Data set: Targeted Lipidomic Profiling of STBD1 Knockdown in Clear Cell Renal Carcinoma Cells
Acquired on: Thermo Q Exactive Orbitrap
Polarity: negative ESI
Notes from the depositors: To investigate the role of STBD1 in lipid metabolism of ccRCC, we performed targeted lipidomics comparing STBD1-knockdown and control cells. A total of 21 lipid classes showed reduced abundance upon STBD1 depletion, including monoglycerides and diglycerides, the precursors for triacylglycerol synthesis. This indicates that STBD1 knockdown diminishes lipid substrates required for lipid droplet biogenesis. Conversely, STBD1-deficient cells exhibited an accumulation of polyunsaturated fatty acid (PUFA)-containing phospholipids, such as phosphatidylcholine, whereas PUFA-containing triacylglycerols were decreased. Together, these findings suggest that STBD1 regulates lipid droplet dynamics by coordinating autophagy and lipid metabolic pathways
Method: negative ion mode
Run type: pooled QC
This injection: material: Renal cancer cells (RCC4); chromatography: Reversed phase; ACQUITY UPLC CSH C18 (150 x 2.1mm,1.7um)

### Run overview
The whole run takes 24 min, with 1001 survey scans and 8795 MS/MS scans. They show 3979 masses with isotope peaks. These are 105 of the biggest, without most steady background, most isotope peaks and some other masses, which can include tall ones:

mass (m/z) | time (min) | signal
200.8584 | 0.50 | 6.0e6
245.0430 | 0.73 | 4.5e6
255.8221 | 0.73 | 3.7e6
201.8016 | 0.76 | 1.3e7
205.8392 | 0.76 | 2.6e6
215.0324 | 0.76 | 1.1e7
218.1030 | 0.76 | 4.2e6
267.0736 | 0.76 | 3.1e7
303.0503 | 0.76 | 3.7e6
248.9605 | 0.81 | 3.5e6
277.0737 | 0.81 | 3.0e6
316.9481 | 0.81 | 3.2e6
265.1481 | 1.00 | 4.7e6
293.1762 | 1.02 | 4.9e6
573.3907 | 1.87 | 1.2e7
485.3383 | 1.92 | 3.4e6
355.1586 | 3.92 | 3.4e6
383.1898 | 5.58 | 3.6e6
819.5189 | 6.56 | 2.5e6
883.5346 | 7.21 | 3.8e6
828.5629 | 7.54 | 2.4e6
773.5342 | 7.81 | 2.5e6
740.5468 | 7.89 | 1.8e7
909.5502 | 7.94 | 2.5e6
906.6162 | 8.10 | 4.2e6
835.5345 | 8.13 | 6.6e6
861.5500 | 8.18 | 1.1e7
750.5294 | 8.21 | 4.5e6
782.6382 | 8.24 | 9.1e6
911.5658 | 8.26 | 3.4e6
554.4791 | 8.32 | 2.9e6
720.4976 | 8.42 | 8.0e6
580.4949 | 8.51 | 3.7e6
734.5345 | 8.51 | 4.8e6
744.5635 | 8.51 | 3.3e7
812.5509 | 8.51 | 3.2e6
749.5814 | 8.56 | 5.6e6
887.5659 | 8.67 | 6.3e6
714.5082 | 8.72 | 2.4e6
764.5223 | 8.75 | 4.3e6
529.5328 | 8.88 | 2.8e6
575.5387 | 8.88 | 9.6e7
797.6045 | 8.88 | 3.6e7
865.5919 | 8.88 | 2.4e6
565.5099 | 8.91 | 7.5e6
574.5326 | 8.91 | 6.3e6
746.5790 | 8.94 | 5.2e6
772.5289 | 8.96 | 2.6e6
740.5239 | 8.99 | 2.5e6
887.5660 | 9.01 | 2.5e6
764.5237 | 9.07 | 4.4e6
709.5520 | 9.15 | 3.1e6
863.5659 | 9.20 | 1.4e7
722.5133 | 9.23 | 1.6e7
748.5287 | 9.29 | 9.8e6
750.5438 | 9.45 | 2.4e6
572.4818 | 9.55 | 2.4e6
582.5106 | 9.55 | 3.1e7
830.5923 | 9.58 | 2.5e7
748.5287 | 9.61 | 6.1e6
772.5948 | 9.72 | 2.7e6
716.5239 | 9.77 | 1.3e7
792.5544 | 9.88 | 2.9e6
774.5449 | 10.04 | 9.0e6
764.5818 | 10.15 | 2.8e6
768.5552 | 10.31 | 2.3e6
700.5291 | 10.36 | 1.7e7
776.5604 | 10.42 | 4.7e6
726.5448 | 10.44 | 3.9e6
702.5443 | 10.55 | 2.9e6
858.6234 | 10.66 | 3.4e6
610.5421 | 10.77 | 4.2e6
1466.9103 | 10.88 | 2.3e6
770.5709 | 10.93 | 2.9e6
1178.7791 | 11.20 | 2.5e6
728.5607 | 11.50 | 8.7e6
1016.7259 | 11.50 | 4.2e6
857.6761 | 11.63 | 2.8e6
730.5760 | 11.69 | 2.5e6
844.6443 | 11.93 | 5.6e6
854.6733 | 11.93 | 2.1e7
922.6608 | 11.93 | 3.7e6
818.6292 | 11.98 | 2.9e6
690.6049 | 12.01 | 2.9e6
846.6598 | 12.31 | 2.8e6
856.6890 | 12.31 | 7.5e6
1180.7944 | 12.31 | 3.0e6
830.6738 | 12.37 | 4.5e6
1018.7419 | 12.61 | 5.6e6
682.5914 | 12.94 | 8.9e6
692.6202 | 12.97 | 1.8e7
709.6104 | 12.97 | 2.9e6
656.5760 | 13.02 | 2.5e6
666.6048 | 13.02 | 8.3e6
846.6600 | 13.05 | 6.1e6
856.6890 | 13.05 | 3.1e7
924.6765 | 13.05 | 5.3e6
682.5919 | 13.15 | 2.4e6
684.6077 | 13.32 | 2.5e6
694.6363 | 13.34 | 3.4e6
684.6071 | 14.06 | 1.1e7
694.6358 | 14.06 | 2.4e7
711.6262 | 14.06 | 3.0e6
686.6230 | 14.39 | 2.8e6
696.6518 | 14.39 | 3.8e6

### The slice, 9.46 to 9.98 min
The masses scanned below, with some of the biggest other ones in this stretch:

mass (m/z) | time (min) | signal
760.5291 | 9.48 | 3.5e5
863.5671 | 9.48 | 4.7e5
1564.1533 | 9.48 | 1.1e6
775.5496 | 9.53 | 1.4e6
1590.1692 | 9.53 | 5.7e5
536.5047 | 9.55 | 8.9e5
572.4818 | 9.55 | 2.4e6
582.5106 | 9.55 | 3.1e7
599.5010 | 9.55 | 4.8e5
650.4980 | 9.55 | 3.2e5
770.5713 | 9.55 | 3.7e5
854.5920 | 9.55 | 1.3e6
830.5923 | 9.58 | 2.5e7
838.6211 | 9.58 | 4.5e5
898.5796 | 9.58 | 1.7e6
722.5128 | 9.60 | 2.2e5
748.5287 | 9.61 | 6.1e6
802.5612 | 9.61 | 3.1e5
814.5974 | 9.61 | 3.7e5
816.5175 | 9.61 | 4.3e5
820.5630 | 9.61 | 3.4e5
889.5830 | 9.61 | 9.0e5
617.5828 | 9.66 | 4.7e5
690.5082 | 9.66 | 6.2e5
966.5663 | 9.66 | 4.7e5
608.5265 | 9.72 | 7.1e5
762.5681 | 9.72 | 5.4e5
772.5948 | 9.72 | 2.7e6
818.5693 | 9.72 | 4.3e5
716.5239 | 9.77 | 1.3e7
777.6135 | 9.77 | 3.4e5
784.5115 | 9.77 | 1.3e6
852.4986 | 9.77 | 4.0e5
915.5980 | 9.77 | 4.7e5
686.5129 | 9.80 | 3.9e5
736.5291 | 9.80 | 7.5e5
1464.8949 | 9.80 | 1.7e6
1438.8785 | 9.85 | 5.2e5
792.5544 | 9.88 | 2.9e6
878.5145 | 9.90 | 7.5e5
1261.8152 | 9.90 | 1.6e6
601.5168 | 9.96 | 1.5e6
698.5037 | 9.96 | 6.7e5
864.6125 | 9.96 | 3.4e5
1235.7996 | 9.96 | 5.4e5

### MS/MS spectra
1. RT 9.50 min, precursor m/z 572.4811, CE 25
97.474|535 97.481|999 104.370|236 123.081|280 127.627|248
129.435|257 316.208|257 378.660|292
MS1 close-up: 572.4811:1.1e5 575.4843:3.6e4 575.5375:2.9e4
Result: Composition C34H67ClNO3-; not identified further. This ion alone may not settle the call. Much of the strong signal is not assigned to this ion.

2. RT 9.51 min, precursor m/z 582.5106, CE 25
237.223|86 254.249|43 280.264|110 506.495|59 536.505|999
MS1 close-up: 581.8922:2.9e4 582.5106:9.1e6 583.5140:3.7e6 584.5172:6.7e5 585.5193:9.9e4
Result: Elutes with scan 1, and together they fit one molecule, C34H67NO3, as [M+Cl]- there and [M+HCOO]- here. The ion is then C35H68NO5-.
Peaks:
- m/z 237.223 C16H29O-
- m/z 254.249 C16H32NO-
- m/z 280.264 C18H34NO-
- m/z 506.495 C33H64NO2-
- m/z 536.505 C34H66NO3-

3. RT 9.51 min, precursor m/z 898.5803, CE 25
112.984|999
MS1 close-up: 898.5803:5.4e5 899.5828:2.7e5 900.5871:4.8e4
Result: Composition C46H86NNaO12P-; not identified further. This ion alone may not settle the call.

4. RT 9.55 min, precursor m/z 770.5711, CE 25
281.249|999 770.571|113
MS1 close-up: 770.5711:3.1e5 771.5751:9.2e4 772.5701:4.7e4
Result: Likely formula C43H82NO8P ([M-H]-, ion C43H81NO8P-). Likely class: Glycerophospholipids.
Peaks:
- m/z 281.249 C18H33O2-
- m/z 770.571 C43H81NO8P- precursor
Ranked candidates for C43H82NO8P [M-H]-:
- PE-NMe2(18:1(11Z)/18:1(9Z)), CCCCCCC=CCCCCCCCCCC(=O)OCC(COP(=O)(O)OCCN(C)C)OC(=O)CCCCCCCC=CCCCCCCCC: 11%
- other: 89%

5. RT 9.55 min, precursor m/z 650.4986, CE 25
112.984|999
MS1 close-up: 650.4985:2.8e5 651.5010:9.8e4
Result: Elutes with scan 1, and together they fit one molecule, C34H67NO3, as [M+Cl]- there and [M+CF3COO]- here. That would make the ion C36H67F3NO5-.

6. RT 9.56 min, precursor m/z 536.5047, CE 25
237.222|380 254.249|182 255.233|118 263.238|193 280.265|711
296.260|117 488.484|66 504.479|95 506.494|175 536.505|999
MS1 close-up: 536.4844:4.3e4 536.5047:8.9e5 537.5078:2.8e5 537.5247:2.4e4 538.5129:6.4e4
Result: Appears at about the same time as scan 1, and together they fit one molecule, C34H67NO3, as [M+Cl]- there and [M-H]- here. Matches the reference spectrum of Cer 34:1;O2: C34H67NO3, ion [M-H]-. (ceramide).
Peaks:
- m/z 237.222 C16H29O-
- m/z 254.249 C16H32NO-
- m/z 255.233 C16H31O2-
- m/z 263.238 C18H31O-
- m/z 280.265 C18H34NO-
- m/z 296.260 C18H34NO2-
- m/z 488.484 C33H62NO-
- m/z 504.479 C33H62NO2-
- m/z 506.494 C33H64NO2-
- m/z 536.505 C34H66NO3- precursor

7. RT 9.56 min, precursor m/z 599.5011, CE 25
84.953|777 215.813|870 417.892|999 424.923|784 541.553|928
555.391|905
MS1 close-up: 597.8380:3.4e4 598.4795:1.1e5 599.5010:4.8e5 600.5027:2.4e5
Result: Elutes with scan 6, and the two masses fit one molecule, C34H67NO3, as [M-H]- there and [M+NO3]- here. Without that clue: Reads as inorganic or metal-containing ion.

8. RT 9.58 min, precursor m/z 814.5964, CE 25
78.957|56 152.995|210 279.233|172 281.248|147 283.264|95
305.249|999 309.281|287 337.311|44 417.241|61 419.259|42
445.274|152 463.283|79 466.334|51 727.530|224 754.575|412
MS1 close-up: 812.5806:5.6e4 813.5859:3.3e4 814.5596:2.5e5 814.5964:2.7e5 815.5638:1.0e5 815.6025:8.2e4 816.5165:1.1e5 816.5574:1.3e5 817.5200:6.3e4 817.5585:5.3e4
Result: A weak lead: PC O-36:3, C44H84NO7P, [M+HCOO]-.
Peaks:
- m/z 152.995 C3H6O5P-
- m/z 279.233 C18H31O2-
- m/z 281.248 C18H33O2-
- m/z 283.264 C18H35O2-
- m/z 305.249 C20H33O2-
- m/z 309.281 C20H37O2-
- m/z 337.311 C22H41O2-
- m/z 417.241 C21H38O6P-
- m/z 419.259 C28H35O3-
- m/z 463.283 C23H44O7P-
- m/z 727.530 C41H76O8P-
- m/z 754.575 C43H81NO7P-

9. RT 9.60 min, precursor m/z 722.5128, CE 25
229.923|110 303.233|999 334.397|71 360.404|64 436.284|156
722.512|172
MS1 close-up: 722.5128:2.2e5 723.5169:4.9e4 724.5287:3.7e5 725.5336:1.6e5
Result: Likely formula C41H74NO7P ([M-H]-, ion C41H73NO7P-). Likely class: Glycerophospholipids.
Peaks:
- m/z 303.233 C20H31O2-
- m/z 436.284 C21H43NO6P-
- m/z 722.512 C41H73NO7P- precursor

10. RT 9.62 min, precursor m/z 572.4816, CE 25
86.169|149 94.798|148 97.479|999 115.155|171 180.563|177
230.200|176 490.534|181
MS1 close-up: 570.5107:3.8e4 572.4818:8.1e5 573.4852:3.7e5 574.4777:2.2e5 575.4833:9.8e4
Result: Comes out with scan 6, and together they fit one molecule, C34H67NO3, as [M-H]- there and [M+Cl]- here. That would make the ion C34H67ClNO3-.

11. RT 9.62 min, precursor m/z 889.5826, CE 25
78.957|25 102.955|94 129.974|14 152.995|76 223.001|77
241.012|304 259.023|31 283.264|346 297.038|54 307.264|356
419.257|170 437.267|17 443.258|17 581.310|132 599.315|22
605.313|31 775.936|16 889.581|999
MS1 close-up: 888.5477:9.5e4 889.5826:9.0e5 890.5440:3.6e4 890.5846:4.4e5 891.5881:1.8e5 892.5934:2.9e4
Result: Fragments are those of a phosphatidylinositol. Mass fits PI 18:0_20:2, C47H87O13P, as [M-H]-.
Peaks:
- m/z 152.995 C3H6O5P-
- m/z 223.001 C6H8O7P-
- m/z 241.012 C6H10O8P-
- m/z 259.023 C6H12O9P-
- m/z 283.264 C18H35O2-
- m/z 297.038 C9H14O9P-
- m/z 307.264 C20H35O2-
- m/z 419.257 C21H40O6P-
- m/z 437.267 C21H42O7P-
- m/z 443.258 C30H35O3-
- m/z 581.310 C27H50O11P-
- m/z 889.581 C47H86O13P- precursor

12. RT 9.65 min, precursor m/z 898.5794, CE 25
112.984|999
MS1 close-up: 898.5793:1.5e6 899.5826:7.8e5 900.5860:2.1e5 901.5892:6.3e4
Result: Composition C46H86NNaO12P-; not identified further. This ion alone may not settle the call.

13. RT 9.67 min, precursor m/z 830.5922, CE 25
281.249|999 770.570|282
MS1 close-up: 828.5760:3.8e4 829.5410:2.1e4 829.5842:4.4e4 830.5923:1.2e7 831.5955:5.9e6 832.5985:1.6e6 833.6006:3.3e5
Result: Fragments are those of a phosphatidylcholine. Mass fits PC 18:1_18:1, C44H84NO8P, as [M+HCOO]-.
Peaks:
- m/z 281.249 C18H33O2-
- m/z 770.570 C43H81NO8P-

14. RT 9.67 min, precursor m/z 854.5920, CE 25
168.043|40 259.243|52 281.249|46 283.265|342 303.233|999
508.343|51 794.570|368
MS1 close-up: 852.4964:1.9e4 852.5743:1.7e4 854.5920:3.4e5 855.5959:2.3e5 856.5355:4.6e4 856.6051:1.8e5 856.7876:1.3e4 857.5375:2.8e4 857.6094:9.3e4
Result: [M+HCOO]- of PC 18:0_20:4, C46H84NO8P (rule-based lipid annotation).
Peaks:
- m/z 168.043 C4H11NO4P-
- m/z 259.243 C19H31-
- m/z 281.249 C18H33O2-
- m/z 283.265 C18H35O2-
- m/z 303.233 C20H31O2-
- m/z 794.570 C45H81NO8P-

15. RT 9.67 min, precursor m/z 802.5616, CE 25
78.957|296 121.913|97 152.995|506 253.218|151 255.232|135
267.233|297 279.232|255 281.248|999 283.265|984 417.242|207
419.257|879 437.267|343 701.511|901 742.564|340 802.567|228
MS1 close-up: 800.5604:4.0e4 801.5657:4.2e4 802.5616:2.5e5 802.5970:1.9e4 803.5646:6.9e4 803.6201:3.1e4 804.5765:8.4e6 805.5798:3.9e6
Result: Likely formula C43H82NO10P ([M-H]-, ion C43H81NO10P-). Likely class: Glycerophospholipids.
Peaks:
- m/z 152.995 C3H6O5P-
- m/z 253.218 C16H29O2-
- m/z 255.232 C16H31O2-
- m/z 267.233 C17H31O2-
- m/z 279.232 C18H31O2-
- m/z 281.248 C18H33O2-
- m/z 283.265 C18H35O2-
- m/z 417.242 C28H33O3-
- m/z 419.257 C21H40O6P-
- m/z 437.267 C21H42O7P-
- m/z 701.511 C39H74O8P-
- m/z 802.567 C43H81NO10P- precursor

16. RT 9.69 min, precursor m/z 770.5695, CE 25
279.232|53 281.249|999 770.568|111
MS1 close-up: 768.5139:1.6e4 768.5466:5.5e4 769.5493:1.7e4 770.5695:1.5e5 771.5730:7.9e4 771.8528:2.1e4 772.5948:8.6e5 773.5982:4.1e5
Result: Elutes with scan 13, whose fragments include this mass, so it may be a piece broken off in the ion source. Without that clue: Likely formula C43H82NO8P ([M-H]-, ion C43H81NO8P-). Likely class: Glycerophospholipids.
Peaks:
- m/z 279.232 C18H31O2-
- m/z 281.249 C18H33O2-
- m/z 770.568 C43H81NO8P- precursor
Ranked candidates for C43H82NO8P [M-H]-:
- PE-NMe2(18:1(11Z)/18:1(9Z)), CCCCCCC=CCCCCCCCCCC(=O)OCC(COP(=O)(O)OCCN(C)C)OC(=O)CCCCCCCC=CCCCCCCCC: 14%
- other: 86%

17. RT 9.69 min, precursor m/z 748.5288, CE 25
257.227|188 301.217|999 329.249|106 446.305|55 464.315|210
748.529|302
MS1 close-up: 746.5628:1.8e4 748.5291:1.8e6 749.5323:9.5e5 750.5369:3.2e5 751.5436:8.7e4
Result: Likely formula C43H76NO7P ([M-H]-, ion C43H75NO7P-). Likely class: Glycerophospholipids.
Peaks:
- m/z 257.227 C19H29-
- m/z 301.217 C20H29O2-
- m/z 329.249 C22H33O2-
- m/z 446.305 C23H45NO5P-
- m/z 464.315 C23H47NO6P-
- m/z 748.529 C43H75NO7P- precursor

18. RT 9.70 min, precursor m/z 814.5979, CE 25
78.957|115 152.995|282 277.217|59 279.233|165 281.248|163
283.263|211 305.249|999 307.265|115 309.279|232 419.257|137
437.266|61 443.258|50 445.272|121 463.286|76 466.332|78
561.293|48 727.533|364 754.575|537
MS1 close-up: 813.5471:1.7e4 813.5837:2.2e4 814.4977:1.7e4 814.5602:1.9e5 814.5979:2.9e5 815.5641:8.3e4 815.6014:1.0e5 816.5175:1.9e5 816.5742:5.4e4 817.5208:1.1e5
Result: A weak lead: PC O-36:3, C44H84NO7P, [M+HCOO]-.
Peaks:
- m/z 152.995 C3H6O5P-
- m/z 277.217 C18H29O2-
- m/z 279.233 C18H31O2-
- m/z 281.248 C18H33O2-
- m/z 305.249 C20H33O2-
- m/z 309.279 C20H37O2-
- m/z 419.257 C21H40O6P-
- m/z 437.266 C21H42O7P-
- m/z 443.258 C23H40O6P-
- m/z 445.272 C23H42O6P-
- m/z 754.575 C43H81NO7P-

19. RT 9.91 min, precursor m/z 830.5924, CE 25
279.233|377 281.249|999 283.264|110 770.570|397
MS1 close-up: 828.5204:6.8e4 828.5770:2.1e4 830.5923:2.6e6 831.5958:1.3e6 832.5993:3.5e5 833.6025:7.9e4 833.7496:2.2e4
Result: phosphatidylcholine; PC 18:1_18:1; C44H84NO8P; [M+HCOO]-.
Peaks:
- m/z 279.233 C18H31O2-
- m/z 281.249 C18H33O2-
- m/z 283.264 C18H35O2-
- m/z 770.570 C43H81NO8P-

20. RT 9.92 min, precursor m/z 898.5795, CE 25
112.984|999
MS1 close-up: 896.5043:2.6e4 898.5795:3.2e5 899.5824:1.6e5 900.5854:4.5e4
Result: This mass peaks at the same time as that of scan 13, and the two masses fit one molecule, C44H84NO8P, as [M+HCOO]- there and [M+HCOO+HCOONa]- here. So this ion is probably C46H86NNaO12P-.

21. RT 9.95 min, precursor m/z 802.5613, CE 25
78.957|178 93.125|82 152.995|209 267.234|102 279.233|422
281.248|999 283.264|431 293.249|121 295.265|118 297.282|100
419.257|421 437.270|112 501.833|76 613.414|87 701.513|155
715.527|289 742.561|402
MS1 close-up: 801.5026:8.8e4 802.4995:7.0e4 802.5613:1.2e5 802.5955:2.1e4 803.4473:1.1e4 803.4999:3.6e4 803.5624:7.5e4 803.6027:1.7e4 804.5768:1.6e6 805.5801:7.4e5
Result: Level 3: PS 18:0_19:1 | C43H82NO10P | [M-H]-.
Peaks:
- m/z 152.995 C3H6O5P-
- m/z 267.234 C17H31O2-
- m/z 279.233 C18H31O2-
- m/z 281.248 C18H33O2-
- m/z 283.264 C18H35O2-
- m/z 293.249 C19H33O2-
- m/z 295.265 C19H35O2-
- m/z 419.257 C21H40O6P-
- m/z 437.270 C28H37O4-
- m/z 701.513 C39H74O8P-
- m/z 715.527 C40H76O8P-

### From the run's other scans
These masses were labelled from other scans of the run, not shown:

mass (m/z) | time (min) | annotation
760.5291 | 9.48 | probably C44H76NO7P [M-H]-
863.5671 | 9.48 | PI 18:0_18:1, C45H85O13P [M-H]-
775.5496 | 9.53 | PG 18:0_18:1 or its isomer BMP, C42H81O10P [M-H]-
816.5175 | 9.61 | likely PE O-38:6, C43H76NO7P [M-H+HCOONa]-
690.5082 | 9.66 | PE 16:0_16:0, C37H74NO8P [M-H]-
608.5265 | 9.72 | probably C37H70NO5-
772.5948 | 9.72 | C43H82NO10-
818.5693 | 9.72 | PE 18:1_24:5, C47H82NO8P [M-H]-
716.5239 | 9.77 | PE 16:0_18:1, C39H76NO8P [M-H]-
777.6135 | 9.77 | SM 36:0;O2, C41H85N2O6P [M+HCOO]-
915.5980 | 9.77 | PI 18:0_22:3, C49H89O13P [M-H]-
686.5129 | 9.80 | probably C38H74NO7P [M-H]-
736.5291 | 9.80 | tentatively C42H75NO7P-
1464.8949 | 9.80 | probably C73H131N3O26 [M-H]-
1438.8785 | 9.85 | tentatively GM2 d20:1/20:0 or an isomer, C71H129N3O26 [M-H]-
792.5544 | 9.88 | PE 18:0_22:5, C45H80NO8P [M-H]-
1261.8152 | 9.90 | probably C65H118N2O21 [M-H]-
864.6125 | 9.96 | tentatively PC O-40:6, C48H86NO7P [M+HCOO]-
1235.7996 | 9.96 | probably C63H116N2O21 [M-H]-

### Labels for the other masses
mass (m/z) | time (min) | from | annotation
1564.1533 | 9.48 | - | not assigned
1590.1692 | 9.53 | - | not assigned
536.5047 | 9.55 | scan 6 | putatively Cer 34:1;O2, C34H67NO3 [M-H]-
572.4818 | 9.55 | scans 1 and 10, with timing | probably [M+Cl]- of the molecule that gives 536.5047 (putatively Cer 34:1;O2)
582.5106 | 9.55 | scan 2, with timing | probably [M+HCOO]- of the molecule that gives 536.5047 (putatively Cer 34:1;O2)
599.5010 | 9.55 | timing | probably [M+NO3]- of the molecule that gives 536.5047 (putatively Cer 34:1;O2)
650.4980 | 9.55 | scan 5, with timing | probably [M+CF3COO]- of the molecule that gives 536.5047 (putatively Cer 34:1;O2)
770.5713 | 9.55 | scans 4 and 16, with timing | C43H81NO8P-, probably an in-source fragment of the molecule that gives 830.5923 (PC 18:1_18:1)
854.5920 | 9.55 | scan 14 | PC 18:0_20:4, C46H84NO8P [M+HCOO]-
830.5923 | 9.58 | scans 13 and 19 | PC 18:1_18:1, C44H84NO8P [M+HCOO]-
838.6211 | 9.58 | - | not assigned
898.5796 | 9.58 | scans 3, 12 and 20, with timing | probably [M+HCOO+HCOONa]- of the molecule that gives 830.5923 (PC 18:1_18:1)
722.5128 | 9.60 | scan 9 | probably C41H74NO7P [M-H]-
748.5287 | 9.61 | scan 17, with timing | probably [M-H]- of the molecule that gives 816.5175 (likely PE O-38:6)
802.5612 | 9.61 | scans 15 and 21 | PS 18:0_19:1, C43H82NO10P [M-H]-
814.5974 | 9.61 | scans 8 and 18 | tentatively PC O-36:3, C44H84NO7P [M+HCOO]-
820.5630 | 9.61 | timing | probably [M+Cl]- of the molecule that gives 830.5923 (PC 18:1_18:1)
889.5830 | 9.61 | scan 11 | PI 18:0_20:2, C47H87O13P [M-H]-
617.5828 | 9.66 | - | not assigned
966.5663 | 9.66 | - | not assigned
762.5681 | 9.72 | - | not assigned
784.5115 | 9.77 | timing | probably [M-H+HCOONa]- of the molecule that gives 716.5239 (PE 16:0_18:1)
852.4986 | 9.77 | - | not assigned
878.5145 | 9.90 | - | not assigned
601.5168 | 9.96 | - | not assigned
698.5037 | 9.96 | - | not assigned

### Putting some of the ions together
- At 9.55 min, 5 masses probably come from one molecule, putatively Cer 34:1;O2 (C34H67NO3): 536.5047 [M-H]-, 582.5106 [M+HCOO]-, 572.4818 [M+Cl]-, 599.5010 [M+NO3]- and 650.4980 [M+CF3COO]-.
- At 9.58 min, 4 masses probably come from one molecule, PC 18:1_18:1 (C44H84NO8P): 830.5923 [M+HCOO]-, 820.5630 [M+Cl]-, 898.5796 [M+HCOO+HCOONa]- and 770.5713 fragment.
- At 9.61 min, 2 masses probably come from one molecule, likely PE O-38:6 (C43H76NO7P): 816.5175 [M-H+HCOONa]- and 748.5287 [M-H]-.
- At 9.77 min, 2 masses probably come from one molecule, PE 16:0_18:1 (C39H76NO8P): 716.5239 [M-H]- and 784.5115 [M-H+HCOONa]-.